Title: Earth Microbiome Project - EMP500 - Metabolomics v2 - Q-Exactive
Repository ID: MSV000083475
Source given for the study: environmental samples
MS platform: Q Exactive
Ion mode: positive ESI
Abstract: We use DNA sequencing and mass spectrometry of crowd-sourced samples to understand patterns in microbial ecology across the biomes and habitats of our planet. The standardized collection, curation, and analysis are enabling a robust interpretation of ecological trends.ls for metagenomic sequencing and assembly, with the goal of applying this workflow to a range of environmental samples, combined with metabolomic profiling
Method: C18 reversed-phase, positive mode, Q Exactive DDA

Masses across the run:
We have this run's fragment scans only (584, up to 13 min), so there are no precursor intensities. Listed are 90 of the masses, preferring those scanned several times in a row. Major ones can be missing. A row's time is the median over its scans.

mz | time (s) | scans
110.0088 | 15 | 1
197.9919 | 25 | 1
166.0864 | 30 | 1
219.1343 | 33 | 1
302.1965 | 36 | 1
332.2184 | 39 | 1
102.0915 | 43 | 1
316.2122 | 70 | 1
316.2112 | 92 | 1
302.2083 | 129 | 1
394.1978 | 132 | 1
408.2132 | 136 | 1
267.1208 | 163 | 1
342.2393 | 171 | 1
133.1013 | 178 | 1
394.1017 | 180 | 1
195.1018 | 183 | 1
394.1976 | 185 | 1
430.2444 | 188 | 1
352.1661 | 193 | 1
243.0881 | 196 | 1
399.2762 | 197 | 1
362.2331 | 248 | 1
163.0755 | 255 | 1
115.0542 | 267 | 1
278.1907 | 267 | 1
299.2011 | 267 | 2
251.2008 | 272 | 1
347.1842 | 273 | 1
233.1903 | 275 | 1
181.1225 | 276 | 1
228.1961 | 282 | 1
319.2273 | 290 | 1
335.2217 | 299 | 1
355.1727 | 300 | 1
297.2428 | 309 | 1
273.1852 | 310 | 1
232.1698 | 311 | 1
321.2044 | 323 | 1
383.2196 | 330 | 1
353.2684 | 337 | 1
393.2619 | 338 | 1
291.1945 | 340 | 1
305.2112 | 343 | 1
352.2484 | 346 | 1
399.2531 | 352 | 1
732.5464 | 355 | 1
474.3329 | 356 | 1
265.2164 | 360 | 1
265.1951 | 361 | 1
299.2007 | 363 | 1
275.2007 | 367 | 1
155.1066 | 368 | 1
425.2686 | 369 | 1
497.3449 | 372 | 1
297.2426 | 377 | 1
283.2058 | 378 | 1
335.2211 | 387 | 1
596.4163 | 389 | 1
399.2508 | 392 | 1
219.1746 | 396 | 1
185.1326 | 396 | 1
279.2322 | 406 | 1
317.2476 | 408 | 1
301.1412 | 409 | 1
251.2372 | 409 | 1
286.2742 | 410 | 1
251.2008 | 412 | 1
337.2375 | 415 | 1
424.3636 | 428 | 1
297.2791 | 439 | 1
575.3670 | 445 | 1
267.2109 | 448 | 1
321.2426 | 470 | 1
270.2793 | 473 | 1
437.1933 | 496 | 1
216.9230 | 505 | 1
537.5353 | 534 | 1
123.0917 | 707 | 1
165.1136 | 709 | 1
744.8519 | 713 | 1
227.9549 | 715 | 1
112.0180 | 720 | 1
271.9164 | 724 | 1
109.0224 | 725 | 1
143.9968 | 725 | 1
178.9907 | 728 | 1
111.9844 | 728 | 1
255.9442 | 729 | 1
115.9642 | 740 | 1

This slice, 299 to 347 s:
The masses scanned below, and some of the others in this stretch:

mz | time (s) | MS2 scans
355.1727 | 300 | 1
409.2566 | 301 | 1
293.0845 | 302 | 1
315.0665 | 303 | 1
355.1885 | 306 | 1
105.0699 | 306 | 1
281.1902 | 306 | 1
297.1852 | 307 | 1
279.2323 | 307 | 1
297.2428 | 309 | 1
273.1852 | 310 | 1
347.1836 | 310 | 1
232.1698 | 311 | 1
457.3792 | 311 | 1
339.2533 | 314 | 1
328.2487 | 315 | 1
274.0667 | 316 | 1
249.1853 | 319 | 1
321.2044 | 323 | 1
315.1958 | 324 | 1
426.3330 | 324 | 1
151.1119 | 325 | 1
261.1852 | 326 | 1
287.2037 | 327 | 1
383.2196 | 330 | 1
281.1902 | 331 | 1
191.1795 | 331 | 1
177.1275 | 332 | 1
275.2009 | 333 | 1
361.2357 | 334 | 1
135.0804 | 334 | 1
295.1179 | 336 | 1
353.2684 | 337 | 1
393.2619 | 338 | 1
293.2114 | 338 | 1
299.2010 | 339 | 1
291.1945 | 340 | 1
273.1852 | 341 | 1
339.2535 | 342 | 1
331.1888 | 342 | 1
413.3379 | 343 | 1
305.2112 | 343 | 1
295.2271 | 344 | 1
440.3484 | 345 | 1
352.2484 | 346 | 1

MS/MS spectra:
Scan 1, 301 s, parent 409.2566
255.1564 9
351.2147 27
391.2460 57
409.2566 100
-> Ion formula C21H38NaO6+; adduct and structure open. Estimated probability 0.90.
Fragment ions: 255.1564 = C12H24NaO4+; 351.2147 = C18H32NaO5+ (C3H6O lost); 391.2460 = C21H36NaO5+ (H2O lost); 409.2566 = C21H38NaO6+ (precursor)

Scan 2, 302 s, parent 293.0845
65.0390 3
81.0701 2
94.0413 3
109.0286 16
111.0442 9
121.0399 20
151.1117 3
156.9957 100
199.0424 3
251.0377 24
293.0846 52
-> Ion formula C15H17O4S+; adduct and structure open. Estimated probability 1.00.
Fragment ions: 109.0286 = C6H5O2+; 111.0442 = C6H7O2+; 156.9957 = C6H5O3S+; 251.0377 = C12H11O4S+ (C3H6 lost); 293.0846 = C15H17O4S+ (precursor)

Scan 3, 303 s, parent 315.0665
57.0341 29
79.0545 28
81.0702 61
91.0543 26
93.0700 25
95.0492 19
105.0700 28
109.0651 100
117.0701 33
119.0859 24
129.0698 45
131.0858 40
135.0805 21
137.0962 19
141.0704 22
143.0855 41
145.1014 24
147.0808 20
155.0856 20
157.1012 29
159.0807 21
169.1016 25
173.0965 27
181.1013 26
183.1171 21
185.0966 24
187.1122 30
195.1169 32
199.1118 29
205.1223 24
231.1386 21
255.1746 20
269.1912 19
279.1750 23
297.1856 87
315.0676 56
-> Tentatively 4-((4-Isopropoxyphenyl)sulfonyl)phenol, CC(C)Oc1ccc(S(=O)(=O)c2ccc(O)cc2)cc1 (C15H16O4S, [M+Na]+). Another ion of the same compound would help confirm this. Estimated probability 0.55.
Fragment ions: 57.0341 = C3H5O+; 79.0545 = C6H7+; 81.0702 = C6H9+; 91.0543 = C7H7+; 93.0700 = C7H9+; 95.0492 = C6H7O+; 105.0700 = C8H9+; 109.0651 = C7H9O+; 117.0701 = C9H9+; 119.0859 = C9H11+; 129.0698 = C10H9+; 131.0858 = C10H11+; 135.0805 = C9H11O+; 137.0962 = C9H13O+; 143.0855 = C11H11+; 145.1014 = C11H13+; 147.0808 = C10H11O+; 155.0856 = C12H11+; 157.1012 = C12H13+; 159.0807 = C11H11O+; 169.1016 = C13H13+; 173.0965 = C12H13O+; 181.1013 = C14H13+; 183.1171 = C14H15+; 185.0966 = C13H13O+; 187.1122 = C13H15O+; 199.1118 = C14H15O+; 315.0676 = C15H16NaO4S+ (precursor)

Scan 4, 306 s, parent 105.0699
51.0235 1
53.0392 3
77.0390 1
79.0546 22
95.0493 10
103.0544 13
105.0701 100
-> Ion formula C8H9+; adduct and structure open. May be an in-source fragment. Estimated probability 1.00.
Fragment ions: 53.0392 = C4H5+ (C4H4 lost); 77.0390 = C6H5+ (C2H4 lost); 79.0546 = C6H7+ (C2H2 lost); 105.0701 = C8H9+ (precursor)

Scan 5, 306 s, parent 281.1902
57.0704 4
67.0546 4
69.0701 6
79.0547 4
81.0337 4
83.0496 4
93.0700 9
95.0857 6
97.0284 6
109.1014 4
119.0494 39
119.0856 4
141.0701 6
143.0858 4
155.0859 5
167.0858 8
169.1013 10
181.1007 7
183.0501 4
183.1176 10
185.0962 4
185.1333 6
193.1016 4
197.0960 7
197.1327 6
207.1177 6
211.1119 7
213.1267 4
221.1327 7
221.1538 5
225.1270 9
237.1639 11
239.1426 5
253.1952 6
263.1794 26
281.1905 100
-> Ion formula C20H25O+; adduct and structure open. Estimated probability 0.98.
Fragment ions: 57.0704 = C4H9+; 67.0546 = C5H7+; 69.0701 = C5H9+; 79.0547 = C6H7+; 81.0337 = C5H5O+; 83.0496 = C5H7O+; 93.0700 = C7H9+; 95.0857 = C7H11+; 109.1014 = C8H13+; 119.0494 = C8H7O+; 119.0856 = C9H11+; 141.0701 = C11H9+; 143.0858 = C11H11+; 155.0859 = C12H11+; 167.0858 = C13H11+; 169.1013 = C13H13+; 181.1007 = C14H13+; 183.1176 = C14H15+ (C6H10O lost); 185.0962 = C13H13O+ (C7H12 lost); 185.1333 = C14H17+ (C6H8O lost); 193.1016 = C15H13+ (C5H12O lost); 197.0960 = C14H13O+ (C6H12 lost); 197.1327 = C15H17+ (C5H8O lost); 207.1177 = C16H15+ (C4H10O lost); 211.1119 = C15H15O+ (C5H10 lost); 213.1267 = C15H17O+ (C5H8 lost); 221.1327 = C17H17+ (C3H8O lost); 225.1270 = C16H17O+ (C4H8 lost); 237.1639 = C18H21+ (C2H4O lost); 239.1426 = C17H19O+ (C3H6 lost); 253.1952 = C19H25+ (CO lost); 263.1794 = C20H23+ (H2O lost); 281.1905 = C20H25O+ (precursor)

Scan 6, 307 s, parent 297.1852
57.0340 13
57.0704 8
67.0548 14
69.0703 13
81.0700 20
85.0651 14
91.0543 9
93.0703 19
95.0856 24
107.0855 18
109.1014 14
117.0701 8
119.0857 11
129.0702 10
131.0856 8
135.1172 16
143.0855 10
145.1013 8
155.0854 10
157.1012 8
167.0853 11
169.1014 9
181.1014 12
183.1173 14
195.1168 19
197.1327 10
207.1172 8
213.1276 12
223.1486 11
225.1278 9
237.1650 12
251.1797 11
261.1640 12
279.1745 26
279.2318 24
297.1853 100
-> Ion formula C20H25O2+; adduct and structure open. Estimated probability 1.00.
Fragment ions: 57.0340 = C3H5O+; 57.0704 = C4H9+; 67.0548 = C5H7+; 69.0703 = C5H9+; 81.0700 = C6H9+; 85.0651 = C5H9O+; 91.0543 = C7H7+; 93.0703 = C7H9+; 95.0856 = C7H11+; 107.0855 = C8H11+; 109.1014 = C8H13+; 117.0701 = C9H9+; 119.0857 = C9H11+; 129.0702 = C10H9+; 131.0856 = C10H11+; 135.1172 = C10H15+; 143.0855 = C11H11+; 145.1013 = C11H13+; 155.0854 = C12H11+; 157.1012 = C12H13+; 167.0853 = C13H11+; 169.1014 = C13H13+; 181.1014 = C14H13+; 183.1173 = C14H15+; 195.1168 = C15H15+; 197.1327 = C15H17+; 207.1172 = C16H15+ (C4H10O2 lost); 213.1276 = C15H17O+ (C5H8O lost); 223.1486 = C17H19+ (C3H6O2 lost); 225.1278 = C16H17O+ (C4H8O lost); 237.1650 = C18H21+ (C2H4O2 lost); 251.1797 = C19H23+ (CH2O2 lost); 261.1640 = C20H21+ (2 H2O lost); 279.1745 = C20H23O+ (H2O lost); 297.1853 = C20H25O2+ (precursor)

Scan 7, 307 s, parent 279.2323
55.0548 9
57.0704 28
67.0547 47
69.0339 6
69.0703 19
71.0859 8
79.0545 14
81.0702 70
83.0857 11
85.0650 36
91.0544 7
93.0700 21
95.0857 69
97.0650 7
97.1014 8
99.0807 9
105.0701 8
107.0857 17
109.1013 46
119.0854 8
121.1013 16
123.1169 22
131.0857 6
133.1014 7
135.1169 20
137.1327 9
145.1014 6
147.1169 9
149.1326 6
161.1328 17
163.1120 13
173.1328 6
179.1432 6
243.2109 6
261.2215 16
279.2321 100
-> Ion formula C18H31O2+; adduct and structure open. Estimated probability 1.00.
Fragment ions: 55.0548 = C4H7+; 57.0704 = C4H9+; 67.0547 = C5H7+; 69.0339 = C4H5O+; 69.0703 = C5H9+; 71.0859 = C5H11+; 79.0545 = C6H7+; 81.0702 = C6H9+; 83.0857 = C6H11+; 85.0650 = C5H9O+; 91.0544 = C7H7+; 93.0700 = C7H9+; 95.0857 = C7H11+; 97.0650 = C6H9O+; 97.1014 = C7H13+; 99.0807 = C6H11O+; 105.0701 = C8H9+; 107.0857 = C8H11+; 109.1013 = C8H13+; 119.0854 = C9H11+; 121.1013 = C9H13+; 123.1169 = C9H15+; 131.0857 = C10H11+; 133.1014 = C10H13+; 135.1169 = C10H15+; 137.1327 = C10H17+; 145.1014 = C11H13+; 147.1169 = C11H15+; 149.1326 = C11H17+; 161.1328 = C12H17+; 163.1120 = C11H15O+; 179.1432 = C12H19O+; 243.2109 = C18H27+ (2 H2O lost); 261.2215 = C18H29O+ (H2O lost); 279.2321 = C18H31O2+ (precursor)

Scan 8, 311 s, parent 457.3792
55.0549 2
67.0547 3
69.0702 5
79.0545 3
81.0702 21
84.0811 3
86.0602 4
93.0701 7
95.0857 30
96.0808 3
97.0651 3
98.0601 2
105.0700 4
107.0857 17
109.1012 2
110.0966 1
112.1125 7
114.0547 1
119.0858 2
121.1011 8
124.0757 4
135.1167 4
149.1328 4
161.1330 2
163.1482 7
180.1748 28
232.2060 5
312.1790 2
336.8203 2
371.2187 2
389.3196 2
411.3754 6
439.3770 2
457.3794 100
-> Likely formula C29H48N2O2 ([M+H]+, ion C29H49N2O2+). Estimated probability 0.78.
Fragment ions: 55.0549 = C4H7+; 67.0547 = C5H7+; 69.0702 = C5H9+; 79.0545 = C6H7+; 81.0702 = C6H9+; 84.0811 = C5H10N+; 86.0602 = C4H8NO+; 93.0701 = C7H9+; 95.0857 = C7H11+; 96.0808 = C6H10N+; 97.0651 = C6H9O+; 98.0601 = C5H8NO+; 105.0700 = C8H9+; 107.0857 = C8H11+; 109.1012 = C8H13+; 110.0966 = C7H12N+; 112.1125 = C7H14N+; 114.0547 = C5H8NO2+; 119.0858 = C9H11+; 121.1011 = C9H13+; 124.0757 = C7H10NO+; 135.1167 = C10H15+; 149.1328 = C11H17+; 161.1330 = C12H17+; 163.1482 = C12H19+; 180.1748 = C12H22N+; 232.2060 = C16H26N+; 457.3794 = C29H49N2O2+ (precursor)

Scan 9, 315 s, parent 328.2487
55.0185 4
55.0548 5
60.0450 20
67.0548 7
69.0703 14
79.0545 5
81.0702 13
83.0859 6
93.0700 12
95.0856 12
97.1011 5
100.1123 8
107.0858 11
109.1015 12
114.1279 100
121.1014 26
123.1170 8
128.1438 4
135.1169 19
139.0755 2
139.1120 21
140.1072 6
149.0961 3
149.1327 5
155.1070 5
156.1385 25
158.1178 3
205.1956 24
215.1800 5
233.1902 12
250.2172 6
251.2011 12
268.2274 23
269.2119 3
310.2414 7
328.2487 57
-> Level 3: related to the [M+CH3CN+H]+ ion of 8-hydroxy-8-(3-octyloxiran-2-yl)octanoic acid, CCCCCCCCC1OC1C(O)CCCCCCC(=O)O, with -C2H4 (-28.0313 Da). (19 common, 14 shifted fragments) So [M+CH3CN+H]+ of C16H30O4. Reads as C2H4 fewer (chain two carbons shorter). The scaffold is a hypothesis.
Fragment ions: 55.0548 = C4H7+; 60.0450 = C2H6NO+; 67.0548 = C5H7+; 69.0703 = C5H9+; 79.0545 = C6H7+; 81.0702 = C6H9+; 83.0859 = C6H11+; 93.0700 = C7H9+; 95.0856 = C7H11+; 97.1011 = C7H13+; 107.0858 = C8H11+; 109.1015 = C8H13+; 114.1279 = C7H16N+; 121.1014 = C9H13+; 123.1170 = C9H15+; 128.1438 = C8H18N+; 135.1169 = C10H15+; 139.1120 = C9H15O+; 140.1072 = C8H14NO+; 149.1327 = C11H17+; 155.1070 = C9H15O2+; 156.1385 = C9H18NO+; 158.1178 = C8H16NO2+; 205.1956 = C15H25+; 215.1800 = C16H23+; 233.1902 = C16H25O+; 250.2172 = C16H28NO+ (C2H6O3 lost); 251.2011 = C16H27O2+ (C2H7NO2 lost); 268.2274 = C16H30NO2+ (C2H4O2 lost); 328.2487 = C18H34NO4+ (precursor)

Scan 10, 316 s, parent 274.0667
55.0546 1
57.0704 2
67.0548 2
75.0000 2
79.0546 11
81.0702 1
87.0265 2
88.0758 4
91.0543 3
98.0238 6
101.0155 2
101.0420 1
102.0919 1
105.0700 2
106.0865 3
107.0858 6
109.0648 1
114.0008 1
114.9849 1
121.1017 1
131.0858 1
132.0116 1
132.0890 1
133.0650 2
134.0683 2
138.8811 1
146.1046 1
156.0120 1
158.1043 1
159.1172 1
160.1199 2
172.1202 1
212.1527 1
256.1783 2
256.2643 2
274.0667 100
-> Tentative formulas, best first: C12H17ClNO2S+, score 0.53. If right, neutral C12H16ClNO2S, [M+H]+. Under C12H17ClNO2S+: fragments: 159.1172 C12H15+, 156.0120 C6H6NO2S+, 133.0650 C9H9O+, 132.0116 C4H6NO2S+, 131.0858 C10H11+, 121.1017 C9H13+, 114.9849 C4H3O2S+, 114.0008 C4H4NOS+, 109.0648 C7H9O+, 107.0858 C8H11+, 106.0865 C4H12NO2+, 105.0700 C8H9+, 102.0919 C5H12NO+, 101.0420 C5H9S+, 101.0155 C5H6Cl+, 98.0238 C4H4NO2+, 91.0543 C7H7+, 88.0758 C4H10NO+, 87.0265 C4H7S+, 81.0702 C6H9+, 79.0546 C6H7+, 75.0000 C3H4Cl+, 67.0548 C5H7+, 57.0704 C4H9+, 55.0546 C4H7+. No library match.

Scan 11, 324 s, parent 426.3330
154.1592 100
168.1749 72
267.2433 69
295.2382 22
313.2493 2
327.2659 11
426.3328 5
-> Ion formula C23H44N3O4+; adduct and structure open. Estimated probability 0.96.
Fragment ions: 154.1592 = C10H20N+; 168.1749 = C11H22N+; 267.2433 = C16H31N2O+; 295.2382 = C17H31N2O2+; 426.3328 = C23H44N3O4+ (precursor)

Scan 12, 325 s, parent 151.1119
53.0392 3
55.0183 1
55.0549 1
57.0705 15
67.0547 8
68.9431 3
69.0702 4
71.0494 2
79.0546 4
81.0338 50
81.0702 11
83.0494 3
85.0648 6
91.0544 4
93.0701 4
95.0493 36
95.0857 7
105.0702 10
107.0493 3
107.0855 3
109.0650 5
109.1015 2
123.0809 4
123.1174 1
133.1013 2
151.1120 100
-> Ion formula C10H15O+; adduct and structure open. Estimated probability 1.00.
Fragment ions: 53.0392 = C4H5+ (C6H10O lost); 57.0705 = C4H9+ (C6H6O lost); 67.0547 = C5H7+ (C5H8O lost); 69.0702 = C5H9+ (C5H6O lost); 79.0546 = C6H7+ (C4H8O lost); 81.0338 = C5H5O+ (C5H10 lost); 81.0702 = C6H9+ (C4H6O lost); 83.0494 = C5H7O+ (C5H8 lost); 85.0648 = C5H9O+ (C5H6 lost); 91.0544 = C7H7+ (C3H8O lost); 93.0701 = C7H9+ (C3H6O lost); 95.0493 = C6H7O+ (C4H8 lost); 95.0857 = C7H11+ (C3H4O lost); 105.0702 = C8H9+ (C2H6O lost); 107.0493 = C7H7O+ (C3H8 lost); 107.0855 = C8H11+ (C2H4O lost); 109.0650 = C7H9O+ (C3H6 lost); 109.1015 = C8H13+ (C2H2O lost); 123.0809 = C8H11O+ (C2H4 lost); 133.1013 = C10H13+ (H2O lost); 151.1120 = C10H15O+ (precursor)

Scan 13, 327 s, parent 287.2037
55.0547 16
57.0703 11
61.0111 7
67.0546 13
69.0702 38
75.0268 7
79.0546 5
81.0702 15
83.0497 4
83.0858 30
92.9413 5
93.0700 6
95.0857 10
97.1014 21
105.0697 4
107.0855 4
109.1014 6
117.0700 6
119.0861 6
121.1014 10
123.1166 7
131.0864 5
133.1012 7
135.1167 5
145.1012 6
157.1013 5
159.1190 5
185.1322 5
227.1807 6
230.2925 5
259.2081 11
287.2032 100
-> Losses from the precursor: CO to 259.2081. Tentative formulas, best first: C16H31O2S+, score 0.52. Under C16H31O2S+: peaks explained: 145.1012 C11H13+, 135.1167 C10H15+, 133.1012 C10H13+, 131.0864 C10H11+, 123.1166 C9H15+, 121.1014 C9H13+, 119.0861 C9H11+, 117.0700 C9H9+, 109.1014 C8H13+, 107.0855 C8H11+, 105.0697 C8H9+, 97.1014 C7H13+, 95.0857 C7H11+, 93.0700 C7H9+, 83.0858 C6H11+, 83.0497 C5H7O+, 81.0702 C6H9+, 79.0546 C6H7+, 75.0268 C3H7S+, 69.0702 C5H9+, 67.0546 C5H7+, 61.0111 C2H5S+, 57.0703 C4H9+, 55.0547 C4H7+. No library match.

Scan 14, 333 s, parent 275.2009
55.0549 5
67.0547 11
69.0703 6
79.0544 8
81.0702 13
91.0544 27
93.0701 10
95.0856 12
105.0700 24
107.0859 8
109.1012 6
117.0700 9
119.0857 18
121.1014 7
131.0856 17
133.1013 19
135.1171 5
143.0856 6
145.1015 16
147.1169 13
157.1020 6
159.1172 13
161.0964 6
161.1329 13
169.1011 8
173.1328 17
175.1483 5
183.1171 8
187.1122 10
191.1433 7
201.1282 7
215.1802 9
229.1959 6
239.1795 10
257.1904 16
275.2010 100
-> Ion formula C18H27O2+; adduct and structure open. Estimated probability 1.00.
Fragment ions: 55.0549 = C4H7+; 67.0547 = C5H7+; 69.0703 = C5H9+; 79.0544 = C6H7+; 81.0702 = C6H9+; 91.0544 = C7H7+; 93.0701 = C7H9+; 95.0856 = C7H11+; 105.0700 = C8H9+; 107.0859 = C8H11+; 109.1012 = C8H13+; 117.0700 = C9H9+; 119.0857 = C9H11+; 121.1014 = C9H13+; 131.0856 = C10H11+; 133.1013 = C10H13+; 135.1171 = C10H15+; 143.0856 = C11H11+; 145.1015 = C11H13+; 147.1169 = C11H15+; 157.1020 = C12H13+; 159.1172 = C12H15+; 161.0964 = C11H13O+; 161.1329 = C12H17+; 173.1328 = C13H17+; 175.1483 = C13H19+; 187.1122 = C13H15O+ (C5H12O lost); 191.1433 = C13H19O+ (C5H8O lost); 201.1282 = C14H17O+ (C4H10O lost); 215.1802 = C16H23+ (C2H4O2 lost); 229.1959 = C17H25+ (CH2O2 lost); 239.1795 = C18H23+ (2 H2O lost); 257.1904 = C18H25O+ (H2O lost); 275.2010 = C18H27O2+ (precursor)

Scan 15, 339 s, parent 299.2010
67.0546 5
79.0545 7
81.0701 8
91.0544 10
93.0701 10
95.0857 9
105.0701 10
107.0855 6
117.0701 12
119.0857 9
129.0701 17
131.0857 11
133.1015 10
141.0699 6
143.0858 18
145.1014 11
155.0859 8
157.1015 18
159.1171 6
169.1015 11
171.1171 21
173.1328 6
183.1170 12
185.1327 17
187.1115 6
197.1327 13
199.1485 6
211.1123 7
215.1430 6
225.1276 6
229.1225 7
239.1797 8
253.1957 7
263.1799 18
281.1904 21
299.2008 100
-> Ion formula C20H27O2+; adduct and structure open. Estimated probability 1.00.
Fragment ions: 67.0546 = C5H7+; 79.0545 = C6H7+; 81.0701 = C6H9+; 91.0544 = C7H7+; 93.0701 = C7H9+; 95.0857 = C7H11+; 105.0701 = C8H9+; 107.0855 = C8H11+; 117.0701 = C9H9+; 119.0857 = C9H11+; 129.0701 = C10H9+; 131.0857 = C10H11+; 133.1015 = C10H13+; 141.0699 = C11H9+; 143.0858 = C11H11+; 145.1014 = C11H13+; 155.0859 = C12H11+; 157.1015 = C12H13+; 159.1171 = C12H15+; 169.1015 = C13H13+; 171.1171 = C13H15+; 173.1328 = C13H17+; 183.1170 = C14H15+; 185.1327 = C14H17+; 187.1115 = C13H15O+; 197.1327 = C15H17+; 199.1485 = C15H19+; 211.1123 = C15H15O+ (C5H12O lost); 215.1430 = C15H19O+ (C5H8O lost); 225.1276 = C16H17O+ (C4H10O lost); 229.1225 = C15H17O2+ (C5H10 lost); 239.1797 = C18H23+ (C2H4O2 lost); 253.1957 = C19H25+ (CH2O2 lost); 263.1799 = C20H23+ (2 H2O lost); 281.1904 = C20H25O+ (H2O lost); 299.2008 = C20H27O2+ (precursor)

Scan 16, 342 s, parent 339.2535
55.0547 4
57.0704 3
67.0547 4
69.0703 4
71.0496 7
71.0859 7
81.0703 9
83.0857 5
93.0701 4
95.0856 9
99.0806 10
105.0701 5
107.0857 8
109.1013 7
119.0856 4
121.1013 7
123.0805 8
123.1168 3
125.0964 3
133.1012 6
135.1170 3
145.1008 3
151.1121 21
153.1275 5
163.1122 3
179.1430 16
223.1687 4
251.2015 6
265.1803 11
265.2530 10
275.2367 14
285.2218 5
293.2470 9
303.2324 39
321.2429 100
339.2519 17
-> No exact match. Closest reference: FA 18:2;O ([M+H]+ 297.2424), shifted by +42.0106 (+C2H2O). 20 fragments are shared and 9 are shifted. That gives C20H34O4 ([M+H]+). Treat the relationship as a lead only.
Fragment ions: 81.0703 = C6H9+; 83.0857 = C6H11+; 93.0701 = C7H9+; 95.0856 = C7H11+; 99.0806 = C6H11O+; 105.0701 = C8H9+; 107.0857 = C8H11+; 109.1013 = C8H13+; 119.0856 = C9H11+; 121.1013 = C9H13+; 123.0805 = C8H11O+; 123.1168 = C9H15+; 125.0964 = C8H13O+; 133.1012 = C10H13+; 135.1170 = C10H15+; 145.1008 = C11H13+; 151.1121 = C10H15O+; 153.1275 = C10H17O+; 163.1122 = C11H15O+; 179.1430 = C12H19O+; 223.1687 = C14H23O2+; 265.1803 = C16H25O3+ (C4H10O lost); 275.2367 = C19H31O+ (CH2O2 + H2O lost); 285.2218 = C20H29O+ (3 H2O lost); 293.2470 = C19H33O2+ (CH2O2 lost); 303.2324 = C20H31O2+ (2 H2O lost); 321.2429 = C20H33O3+ (H2O lost); 339.2519 = C20H35O4+ (precursor)

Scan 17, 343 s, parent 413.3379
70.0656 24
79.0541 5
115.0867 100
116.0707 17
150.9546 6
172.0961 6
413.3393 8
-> Likely formula C23H44N2O4 ([M+H]+, ion C23H45N2O4+). Estimated probability 0.94. Class: Carboxylic acids and derivatives.
Fragment ions: 70.0656 = C4H8N+; 79.0541 = C6H7+; 115.0867 = C5H11N2O+; 116.0707 = C5H10NO2+; 172.0961 = C8H14NO3+; 413.3393 = C23H45N2O4+ (precursor)

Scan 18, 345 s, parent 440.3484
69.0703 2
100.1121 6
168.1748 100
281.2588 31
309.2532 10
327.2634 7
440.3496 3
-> Ion formula probably C24H46N3O4+. Another ion of the same compound would help confirm this. Estimated probability 0.77.
Fragment ions: 100.1121 = C6H14N+; 168.1748 = C11H22N+; 281.2588 = C17H33N2O+; 309.2532 = C18H33N2O2+; 440.3496 = C24H46N3O4+ (precursor)

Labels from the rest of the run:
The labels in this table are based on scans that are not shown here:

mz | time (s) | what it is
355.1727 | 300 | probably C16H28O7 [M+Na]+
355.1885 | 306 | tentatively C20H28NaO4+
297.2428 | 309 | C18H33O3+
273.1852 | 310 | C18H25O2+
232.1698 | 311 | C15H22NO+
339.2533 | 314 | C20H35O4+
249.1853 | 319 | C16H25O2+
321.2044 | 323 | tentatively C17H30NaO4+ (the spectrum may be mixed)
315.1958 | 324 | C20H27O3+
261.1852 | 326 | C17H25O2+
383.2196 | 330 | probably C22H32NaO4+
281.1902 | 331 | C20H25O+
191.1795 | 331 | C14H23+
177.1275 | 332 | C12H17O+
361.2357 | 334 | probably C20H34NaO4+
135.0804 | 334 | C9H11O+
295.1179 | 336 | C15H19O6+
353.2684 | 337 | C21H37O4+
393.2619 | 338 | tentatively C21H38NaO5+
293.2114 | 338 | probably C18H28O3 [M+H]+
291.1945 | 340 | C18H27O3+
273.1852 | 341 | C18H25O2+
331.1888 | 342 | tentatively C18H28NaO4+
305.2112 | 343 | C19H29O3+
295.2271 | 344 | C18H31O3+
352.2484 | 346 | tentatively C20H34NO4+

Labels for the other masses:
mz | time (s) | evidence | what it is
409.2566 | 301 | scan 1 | C21H38NaO6+
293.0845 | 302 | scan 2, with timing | probably [M+H]+ of the molecule that gives 315.0665 (tentatively 4-((4-Isopropoxyphenyl)sulfonyl)phenol), usually a lab contaminant
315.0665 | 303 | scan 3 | tentatively 4-((4-Isopropoxyphenyl)sulfonyl)phenol, C15H16O4S [M+Na]+, usually a lab contaminant
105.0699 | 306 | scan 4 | C8H9+
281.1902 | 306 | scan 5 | C20H25O+
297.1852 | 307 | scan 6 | C20H25O2+
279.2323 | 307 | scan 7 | C18H31O2+
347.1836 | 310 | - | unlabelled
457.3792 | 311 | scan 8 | probably C29H48N2O2 [M+H]+
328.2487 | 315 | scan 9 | probably C16H30O4 [M+CH3CN+H]+
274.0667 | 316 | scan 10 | unlabelled
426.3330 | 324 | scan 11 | C23H44N3O4+
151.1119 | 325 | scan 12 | C10H15O+
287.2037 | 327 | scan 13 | unlabelled
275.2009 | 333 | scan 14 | C18H27O2+
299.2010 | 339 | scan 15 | C20H27O2+
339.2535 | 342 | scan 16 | probably C20H34O4 [M+H]+
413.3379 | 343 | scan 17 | probably C23H44N2O4 [M+H]+
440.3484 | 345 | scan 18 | tentatively C24H46N3O4+

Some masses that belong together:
- At 303 s, 2 masses probably come from one molecule, tentatively 4-((4-Isopropoxyphenyl)sulfonyl)phenol (C15H16O4S), usually a lab contaminant: 315.0665 [M+Na]+ and 293.0845 [M+H]+.